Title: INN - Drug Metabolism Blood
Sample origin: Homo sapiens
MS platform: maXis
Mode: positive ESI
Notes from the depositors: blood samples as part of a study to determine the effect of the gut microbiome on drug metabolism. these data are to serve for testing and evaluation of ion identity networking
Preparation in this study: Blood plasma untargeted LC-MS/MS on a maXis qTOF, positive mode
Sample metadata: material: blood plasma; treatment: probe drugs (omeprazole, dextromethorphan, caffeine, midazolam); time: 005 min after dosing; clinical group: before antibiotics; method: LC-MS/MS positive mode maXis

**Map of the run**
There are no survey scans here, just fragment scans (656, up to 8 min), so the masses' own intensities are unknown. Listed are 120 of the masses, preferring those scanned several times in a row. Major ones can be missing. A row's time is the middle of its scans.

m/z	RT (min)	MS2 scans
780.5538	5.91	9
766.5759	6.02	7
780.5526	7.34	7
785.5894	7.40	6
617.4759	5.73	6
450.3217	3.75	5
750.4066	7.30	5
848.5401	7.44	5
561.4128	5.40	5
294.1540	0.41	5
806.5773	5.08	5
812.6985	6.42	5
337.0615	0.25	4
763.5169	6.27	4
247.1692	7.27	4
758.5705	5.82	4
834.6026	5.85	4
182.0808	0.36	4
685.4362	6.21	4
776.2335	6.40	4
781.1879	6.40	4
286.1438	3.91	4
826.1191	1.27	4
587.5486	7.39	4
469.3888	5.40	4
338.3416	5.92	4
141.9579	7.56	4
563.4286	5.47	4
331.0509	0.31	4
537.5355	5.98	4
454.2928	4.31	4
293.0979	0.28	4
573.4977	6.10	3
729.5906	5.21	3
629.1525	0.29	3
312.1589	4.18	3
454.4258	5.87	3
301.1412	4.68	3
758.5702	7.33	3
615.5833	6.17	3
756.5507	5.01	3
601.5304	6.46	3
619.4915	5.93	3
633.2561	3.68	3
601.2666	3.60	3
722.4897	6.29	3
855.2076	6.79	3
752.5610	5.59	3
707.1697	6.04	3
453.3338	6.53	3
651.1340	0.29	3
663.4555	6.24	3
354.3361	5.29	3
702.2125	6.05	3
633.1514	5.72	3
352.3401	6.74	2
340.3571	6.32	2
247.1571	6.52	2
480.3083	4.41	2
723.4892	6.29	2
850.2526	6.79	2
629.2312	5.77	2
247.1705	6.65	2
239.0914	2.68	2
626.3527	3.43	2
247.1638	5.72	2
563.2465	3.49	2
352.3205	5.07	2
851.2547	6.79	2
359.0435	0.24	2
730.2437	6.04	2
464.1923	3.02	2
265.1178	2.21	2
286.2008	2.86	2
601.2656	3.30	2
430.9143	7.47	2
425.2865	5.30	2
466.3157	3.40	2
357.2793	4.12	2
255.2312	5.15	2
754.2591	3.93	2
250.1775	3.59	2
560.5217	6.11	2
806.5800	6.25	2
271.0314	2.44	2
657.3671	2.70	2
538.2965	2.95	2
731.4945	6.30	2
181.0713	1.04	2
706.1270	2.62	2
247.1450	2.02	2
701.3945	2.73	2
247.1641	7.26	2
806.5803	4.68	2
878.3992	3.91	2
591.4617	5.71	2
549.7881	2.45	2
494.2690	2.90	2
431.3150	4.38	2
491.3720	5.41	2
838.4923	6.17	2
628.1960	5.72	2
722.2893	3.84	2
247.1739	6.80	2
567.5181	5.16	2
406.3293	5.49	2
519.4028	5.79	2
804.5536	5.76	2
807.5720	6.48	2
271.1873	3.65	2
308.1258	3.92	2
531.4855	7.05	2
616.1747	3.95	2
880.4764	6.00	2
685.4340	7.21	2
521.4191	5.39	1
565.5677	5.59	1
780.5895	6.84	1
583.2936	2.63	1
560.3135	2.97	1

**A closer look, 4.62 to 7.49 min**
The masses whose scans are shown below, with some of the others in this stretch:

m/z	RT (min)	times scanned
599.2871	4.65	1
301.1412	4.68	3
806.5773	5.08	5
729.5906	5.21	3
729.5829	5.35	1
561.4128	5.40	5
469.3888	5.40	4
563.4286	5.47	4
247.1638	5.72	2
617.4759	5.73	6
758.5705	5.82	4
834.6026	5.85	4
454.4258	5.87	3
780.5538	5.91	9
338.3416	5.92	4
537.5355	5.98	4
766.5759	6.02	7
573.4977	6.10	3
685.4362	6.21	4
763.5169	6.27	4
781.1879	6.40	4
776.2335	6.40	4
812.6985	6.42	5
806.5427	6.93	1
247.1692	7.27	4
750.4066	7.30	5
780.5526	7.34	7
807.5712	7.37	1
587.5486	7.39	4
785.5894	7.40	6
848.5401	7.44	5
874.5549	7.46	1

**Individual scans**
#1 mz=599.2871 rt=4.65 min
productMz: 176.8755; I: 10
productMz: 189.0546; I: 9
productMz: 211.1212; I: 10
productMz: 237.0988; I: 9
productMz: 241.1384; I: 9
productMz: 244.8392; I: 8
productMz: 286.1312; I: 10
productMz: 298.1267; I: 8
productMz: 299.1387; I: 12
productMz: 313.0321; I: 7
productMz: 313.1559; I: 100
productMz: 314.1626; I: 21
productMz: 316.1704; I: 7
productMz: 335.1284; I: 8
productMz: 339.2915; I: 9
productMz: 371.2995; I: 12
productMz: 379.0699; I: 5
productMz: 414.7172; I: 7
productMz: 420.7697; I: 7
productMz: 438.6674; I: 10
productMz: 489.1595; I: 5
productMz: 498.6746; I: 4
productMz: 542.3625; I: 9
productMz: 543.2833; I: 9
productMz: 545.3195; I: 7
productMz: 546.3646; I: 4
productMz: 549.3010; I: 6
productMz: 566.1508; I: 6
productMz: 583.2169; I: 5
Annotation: Best ion formula, uncertain: C34H39N4O6+. Confidence 0.51.
Peak assignments: m/z 189.0546 C11H9O3+; m/z 237.0988 C10H13N4O3+; m/z 241.1384 C8H21N2O6+; m/z 298.1267 C14H20NO6+; m/z 299.1387 C17H19N2O3+; m/z 316.1704 C22H22NO+; m/z 379.0699 C18H11N4O6+; m/z 543.2833 C33H39N2O5+

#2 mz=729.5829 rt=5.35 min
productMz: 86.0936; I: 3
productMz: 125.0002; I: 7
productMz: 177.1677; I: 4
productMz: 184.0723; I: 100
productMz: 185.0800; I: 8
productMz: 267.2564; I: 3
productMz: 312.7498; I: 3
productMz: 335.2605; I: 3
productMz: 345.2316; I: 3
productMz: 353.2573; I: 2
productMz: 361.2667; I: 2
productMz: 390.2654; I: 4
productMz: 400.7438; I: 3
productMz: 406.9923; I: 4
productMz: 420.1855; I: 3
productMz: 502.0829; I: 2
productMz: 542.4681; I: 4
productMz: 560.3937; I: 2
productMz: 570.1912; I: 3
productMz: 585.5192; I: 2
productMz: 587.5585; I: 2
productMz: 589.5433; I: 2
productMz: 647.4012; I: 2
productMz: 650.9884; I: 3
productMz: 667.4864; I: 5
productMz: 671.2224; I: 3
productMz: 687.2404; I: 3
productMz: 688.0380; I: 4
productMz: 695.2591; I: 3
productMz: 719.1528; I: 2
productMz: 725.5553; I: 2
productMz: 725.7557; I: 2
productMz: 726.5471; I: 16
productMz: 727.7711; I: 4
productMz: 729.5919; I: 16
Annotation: Likely the lipid SM 36:2;O2 (C41H81N2O6P, [M+H]+). This scan alone may not settle the call. Confidence 0.85.
Peak assignments: m/z 125.0002 C2H6O4P+; m/z 184.0723 C5H15NO4P+; m/z 542.4681 C32H65NO3P+; m/z 729.5919 precursor

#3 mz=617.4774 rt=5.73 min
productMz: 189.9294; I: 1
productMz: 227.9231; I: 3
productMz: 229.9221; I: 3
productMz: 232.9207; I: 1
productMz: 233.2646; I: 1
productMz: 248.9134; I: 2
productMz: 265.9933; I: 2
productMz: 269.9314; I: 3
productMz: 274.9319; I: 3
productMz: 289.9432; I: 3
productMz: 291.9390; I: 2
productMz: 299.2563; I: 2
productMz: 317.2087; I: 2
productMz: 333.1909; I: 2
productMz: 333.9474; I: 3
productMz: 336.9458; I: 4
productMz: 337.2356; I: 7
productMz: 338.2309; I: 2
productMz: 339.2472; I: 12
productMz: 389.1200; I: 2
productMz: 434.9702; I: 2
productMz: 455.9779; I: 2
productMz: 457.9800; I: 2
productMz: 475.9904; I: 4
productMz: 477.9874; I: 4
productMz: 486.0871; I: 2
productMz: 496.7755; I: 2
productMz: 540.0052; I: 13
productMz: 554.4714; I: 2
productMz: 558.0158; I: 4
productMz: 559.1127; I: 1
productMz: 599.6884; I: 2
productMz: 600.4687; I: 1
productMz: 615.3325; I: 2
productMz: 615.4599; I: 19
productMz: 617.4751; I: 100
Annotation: Best ion formula, uncertain: C36H66NaO6+. This scan alone may not settle the call.

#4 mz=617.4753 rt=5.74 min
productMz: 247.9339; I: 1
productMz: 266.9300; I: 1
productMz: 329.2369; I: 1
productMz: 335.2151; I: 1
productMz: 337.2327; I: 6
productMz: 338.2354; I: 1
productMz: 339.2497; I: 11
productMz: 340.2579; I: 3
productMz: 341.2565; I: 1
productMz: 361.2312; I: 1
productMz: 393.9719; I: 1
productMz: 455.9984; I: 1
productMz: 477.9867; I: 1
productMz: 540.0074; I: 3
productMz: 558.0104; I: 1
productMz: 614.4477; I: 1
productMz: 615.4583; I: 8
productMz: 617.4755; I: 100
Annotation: Likely formula C36H66O6 ([M+Na]+, ion C36H66NaO6+). Confidence 0.82.
Peak assignments: m/z 337.2327 C18H34NaO4+; m/z 361.2312 C20H34NaO4+; m/z 617.4755 precursor

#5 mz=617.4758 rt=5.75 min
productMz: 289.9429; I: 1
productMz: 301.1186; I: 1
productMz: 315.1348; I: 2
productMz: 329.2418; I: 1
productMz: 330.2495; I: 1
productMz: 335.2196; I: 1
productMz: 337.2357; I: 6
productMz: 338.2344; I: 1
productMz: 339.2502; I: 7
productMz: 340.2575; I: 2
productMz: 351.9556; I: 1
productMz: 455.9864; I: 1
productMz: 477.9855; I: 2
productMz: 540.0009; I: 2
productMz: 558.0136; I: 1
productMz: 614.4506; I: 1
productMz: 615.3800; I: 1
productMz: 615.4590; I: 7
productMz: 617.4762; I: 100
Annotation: Likely formula C36H66O6 ([M+Na]+, ion C36H66NaO6+). Confidence 0.81.
Peak assignments: m/z 329.2418 C20H34NaO2+; m/z 617.4762 precursor

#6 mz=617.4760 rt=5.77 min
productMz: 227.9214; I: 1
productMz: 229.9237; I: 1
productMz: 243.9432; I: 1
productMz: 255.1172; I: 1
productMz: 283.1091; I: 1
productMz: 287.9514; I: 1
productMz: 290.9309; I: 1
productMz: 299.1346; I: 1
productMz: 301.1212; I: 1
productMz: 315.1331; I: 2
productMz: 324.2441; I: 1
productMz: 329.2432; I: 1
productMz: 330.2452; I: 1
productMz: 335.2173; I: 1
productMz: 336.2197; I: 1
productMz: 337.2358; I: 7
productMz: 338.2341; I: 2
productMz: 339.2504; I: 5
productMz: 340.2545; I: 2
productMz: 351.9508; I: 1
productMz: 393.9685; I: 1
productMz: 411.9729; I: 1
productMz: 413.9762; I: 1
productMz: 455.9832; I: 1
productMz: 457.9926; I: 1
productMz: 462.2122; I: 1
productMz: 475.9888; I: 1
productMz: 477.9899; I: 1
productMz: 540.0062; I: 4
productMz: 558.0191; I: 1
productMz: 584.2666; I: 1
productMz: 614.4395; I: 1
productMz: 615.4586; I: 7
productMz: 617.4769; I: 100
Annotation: Best ion formula, uncertain: C36H66NaO6+.

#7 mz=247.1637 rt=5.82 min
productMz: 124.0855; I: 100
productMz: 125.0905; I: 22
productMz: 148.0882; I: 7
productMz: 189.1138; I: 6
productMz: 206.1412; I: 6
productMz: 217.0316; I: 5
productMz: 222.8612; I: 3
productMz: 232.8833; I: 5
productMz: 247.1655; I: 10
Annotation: Best ion formula, uncertain: C12H19N6+. Confidence 0.85.
Peak assignments: m/z 124.0855 C6H10N3+; m/z 148.0882 C8H10N3+; m/z 189.1138 C10H13N4+; m/z 206.1412 C10H16N5+; m/z 247.1655 precursor

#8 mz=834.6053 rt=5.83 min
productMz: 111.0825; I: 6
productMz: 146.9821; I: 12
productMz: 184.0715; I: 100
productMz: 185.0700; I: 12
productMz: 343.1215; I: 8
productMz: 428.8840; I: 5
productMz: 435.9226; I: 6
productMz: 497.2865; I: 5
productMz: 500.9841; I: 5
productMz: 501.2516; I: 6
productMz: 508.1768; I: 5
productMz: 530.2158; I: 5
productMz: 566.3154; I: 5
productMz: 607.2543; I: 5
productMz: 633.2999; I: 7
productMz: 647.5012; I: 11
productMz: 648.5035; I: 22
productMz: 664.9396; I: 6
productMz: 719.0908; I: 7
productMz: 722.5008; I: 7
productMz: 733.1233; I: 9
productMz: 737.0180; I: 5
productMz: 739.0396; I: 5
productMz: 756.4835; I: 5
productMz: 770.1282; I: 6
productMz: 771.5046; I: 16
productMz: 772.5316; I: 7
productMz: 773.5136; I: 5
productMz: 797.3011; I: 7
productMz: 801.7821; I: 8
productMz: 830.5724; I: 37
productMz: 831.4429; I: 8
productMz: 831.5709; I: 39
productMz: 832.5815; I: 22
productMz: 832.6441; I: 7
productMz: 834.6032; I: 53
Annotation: Best ion formula, uncertain: C48H85NO8P+. Confidence 0.58.
Peak assignments: m/z 184.0715 C5H15NO4P+; m/z 647.5012 C36H72O7P+; m/z 648.5035 C35H71NO7P+; m/z 772.5316 C45H75NO7P+; m/z 834.6032 precursor

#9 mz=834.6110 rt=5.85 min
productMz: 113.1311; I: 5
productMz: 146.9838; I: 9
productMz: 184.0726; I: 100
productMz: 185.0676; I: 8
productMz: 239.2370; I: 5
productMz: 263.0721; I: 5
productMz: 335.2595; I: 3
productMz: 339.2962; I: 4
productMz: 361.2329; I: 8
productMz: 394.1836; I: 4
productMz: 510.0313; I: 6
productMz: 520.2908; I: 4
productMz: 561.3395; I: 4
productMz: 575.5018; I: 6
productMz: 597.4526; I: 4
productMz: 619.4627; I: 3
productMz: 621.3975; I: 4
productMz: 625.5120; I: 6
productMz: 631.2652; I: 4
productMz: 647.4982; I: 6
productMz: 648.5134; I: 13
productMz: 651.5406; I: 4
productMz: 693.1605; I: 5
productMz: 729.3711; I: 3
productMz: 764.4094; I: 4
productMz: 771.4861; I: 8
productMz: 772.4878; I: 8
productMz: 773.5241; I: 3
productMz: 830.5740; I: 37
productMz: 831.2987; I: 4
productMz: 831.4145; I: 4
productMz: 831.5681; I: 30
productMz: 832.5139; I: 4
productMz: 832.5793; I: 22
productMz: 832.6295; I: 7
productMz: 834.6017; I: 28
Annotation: A weak lead: PC 40:6, C48H84NO8P, [M+H]+. This scan alone may not settle the call. Confidence 0.61.
Peak assignments: m/z 113.1311 C8H17+; m/z 146.9838 C4H4O4P+; m/z 184.0726 C5H15NO4P+; m/z 239.2370 C16H31O+; m/z 263.0721 C17H11O3+; m/z 647.4982 C36H72O7P+; m/z 834.6017 precursor

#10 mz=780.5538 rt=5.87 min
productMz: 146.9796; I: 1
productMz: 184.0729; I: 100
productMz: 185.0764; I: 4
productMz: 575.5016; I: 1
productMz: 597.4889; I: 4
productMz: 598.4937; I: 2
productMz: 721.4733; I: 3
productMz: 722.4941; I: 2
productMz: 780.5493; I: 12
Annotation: Best ion formula, uncertain: C42H80NNaO8P+. Confidence 0.62.

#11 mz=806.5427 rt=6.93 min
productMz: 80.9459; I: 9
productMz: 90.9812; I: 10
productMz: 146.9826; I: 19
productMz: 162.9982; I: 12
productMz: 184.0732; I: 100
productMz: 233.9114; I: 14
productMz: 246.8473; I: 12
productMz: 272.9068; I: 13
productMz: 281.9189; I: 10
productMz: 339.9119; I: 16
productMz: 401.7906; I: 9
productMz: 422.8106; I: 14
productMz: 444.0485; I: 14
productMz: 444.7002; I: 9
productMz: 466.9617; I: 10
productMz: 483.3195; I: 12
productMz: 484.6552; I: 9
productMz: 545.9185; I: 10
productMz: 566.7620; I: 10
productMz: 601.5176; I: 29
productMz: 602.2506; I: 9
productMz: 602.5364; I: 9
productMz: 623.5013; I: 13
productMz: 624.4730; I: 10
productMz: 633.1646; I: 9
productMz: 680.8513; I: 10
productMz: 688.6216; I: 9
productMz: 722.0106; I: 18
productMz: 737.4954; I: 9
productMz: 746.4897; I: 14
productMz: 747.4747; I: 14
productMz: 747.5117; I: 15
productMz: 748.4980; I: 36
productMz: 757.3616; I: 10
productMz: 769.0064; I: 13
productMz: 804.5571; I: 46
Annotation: Best ion formula, uncertain: C45H77NO9P+.
Peak assignments: m/z 146.9826 C4H4O4P+; m/z 184.0732 C5H15NO4P+; m/z 748.4980 C42H71NO8P+

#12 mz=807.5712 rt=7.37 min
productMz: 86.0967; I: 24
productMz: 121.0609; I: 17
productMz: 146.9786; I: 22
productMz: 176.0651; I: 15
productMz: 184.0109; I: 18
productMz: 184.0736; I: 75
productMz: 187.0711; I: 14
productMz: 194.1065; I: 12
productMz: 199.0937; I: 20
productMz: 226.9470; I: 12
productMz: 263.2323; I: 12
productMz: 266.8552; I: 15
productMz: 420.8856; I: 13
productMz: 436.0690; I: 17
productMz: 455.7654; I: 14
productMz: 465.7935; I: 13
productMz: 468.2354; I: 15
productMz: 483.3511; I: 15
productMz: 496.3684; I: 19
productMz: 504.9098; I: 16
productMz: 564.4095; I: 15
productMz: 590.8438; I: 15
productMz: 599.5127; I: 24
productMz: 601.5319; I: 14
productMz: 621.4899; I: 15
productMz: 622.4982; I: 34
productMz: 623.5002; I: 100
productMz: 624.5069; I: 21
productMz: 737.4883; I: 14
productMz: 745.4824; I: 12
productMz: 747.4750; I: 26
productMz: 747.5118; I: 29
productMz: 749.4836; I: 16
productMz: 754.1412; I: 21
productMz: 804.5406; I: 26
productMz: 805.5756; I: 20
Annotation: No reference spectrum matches. Formula: undetermined. Small ions: 86.0967 C5H12N+.

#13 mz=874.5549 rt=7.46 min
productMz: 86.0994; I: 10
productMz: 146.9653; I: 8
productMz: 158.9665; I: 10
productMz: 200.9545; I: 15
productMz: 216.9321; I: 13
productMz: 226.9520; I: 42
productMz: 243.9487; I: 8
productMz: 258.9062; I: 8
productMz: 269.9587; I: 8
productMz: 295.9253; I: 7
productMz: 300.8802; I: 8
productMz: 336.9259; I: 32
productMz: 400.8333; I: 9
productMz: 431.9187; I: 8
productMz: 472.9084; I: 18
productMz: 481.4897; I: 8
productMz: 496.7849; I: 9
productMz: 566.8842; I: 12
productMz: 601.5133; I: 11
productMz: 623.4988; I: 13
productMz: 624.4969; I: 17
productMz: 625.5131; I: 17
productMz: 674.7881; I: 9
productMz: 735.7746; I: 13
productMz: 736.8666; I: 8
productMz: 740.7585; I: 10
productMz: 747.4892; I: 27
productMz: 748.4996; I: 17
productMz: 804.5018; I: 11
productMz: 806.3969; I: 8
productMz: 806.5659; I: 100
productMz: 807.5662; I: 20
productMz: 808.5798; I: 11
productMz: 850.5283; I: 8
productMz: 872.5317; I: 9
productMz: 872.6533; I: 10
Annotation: Best ion formula, uncertain: C47H82NNaO10P+. Another ion of the same compound would help confirm this. Confidence 0.67.
Peak assignments: m/z 200.9545 C4H3NaO6P+

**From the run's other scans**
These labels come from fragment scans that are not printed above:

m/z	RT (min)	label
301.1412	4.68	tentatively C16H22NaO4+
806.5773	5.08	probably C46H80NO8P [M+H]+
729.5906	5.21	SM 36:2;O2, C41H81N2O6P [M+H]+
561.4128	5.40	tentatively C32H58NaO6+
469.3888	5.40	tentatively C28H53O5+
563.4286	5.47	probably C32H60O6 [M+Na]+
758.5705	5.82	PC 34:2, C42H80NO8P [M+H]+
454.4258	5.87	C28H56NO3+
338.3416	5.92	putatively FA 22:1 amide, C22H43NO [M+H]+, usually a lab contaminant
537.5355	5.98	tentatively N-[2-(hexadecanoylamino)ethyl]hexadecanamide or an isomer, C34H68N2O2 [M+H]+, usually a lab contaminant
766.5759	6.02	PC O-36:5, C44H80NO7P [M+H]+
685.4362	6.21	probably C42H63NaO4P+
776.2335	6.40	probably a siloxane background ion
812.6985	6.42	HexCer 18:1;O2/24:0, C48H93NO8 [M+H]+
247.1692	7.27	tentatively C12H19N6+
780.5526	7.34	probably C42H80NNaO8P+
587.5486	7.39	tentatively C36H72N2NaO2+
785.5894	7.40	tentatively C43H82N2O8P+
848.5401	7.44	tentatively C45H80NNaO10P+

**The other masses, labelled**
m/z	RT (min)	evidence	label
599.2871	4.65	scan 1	tentatively C34H39N4O6+
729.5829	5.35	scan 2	likely SM 36:2;O2, C41H81N2O6P [M+H]+
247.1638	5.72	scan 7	tentatively C12H19N6+
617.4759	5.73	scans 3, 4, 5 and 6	probably C36H66O6 [M+Na]+
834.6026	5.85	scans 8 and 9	tentatively PC 40:6, C48H84NO8P [M+H]+
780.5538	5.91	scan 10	tentatively C42H80NNaO8P+
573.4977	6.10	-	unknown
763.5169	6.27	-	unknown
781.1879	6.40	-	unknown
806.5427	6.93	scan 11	tentatively C45H77NO9P+
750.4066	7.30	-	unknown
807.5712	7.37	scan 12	unknown
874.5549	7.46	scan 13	tentatively C47H82NNaO10P+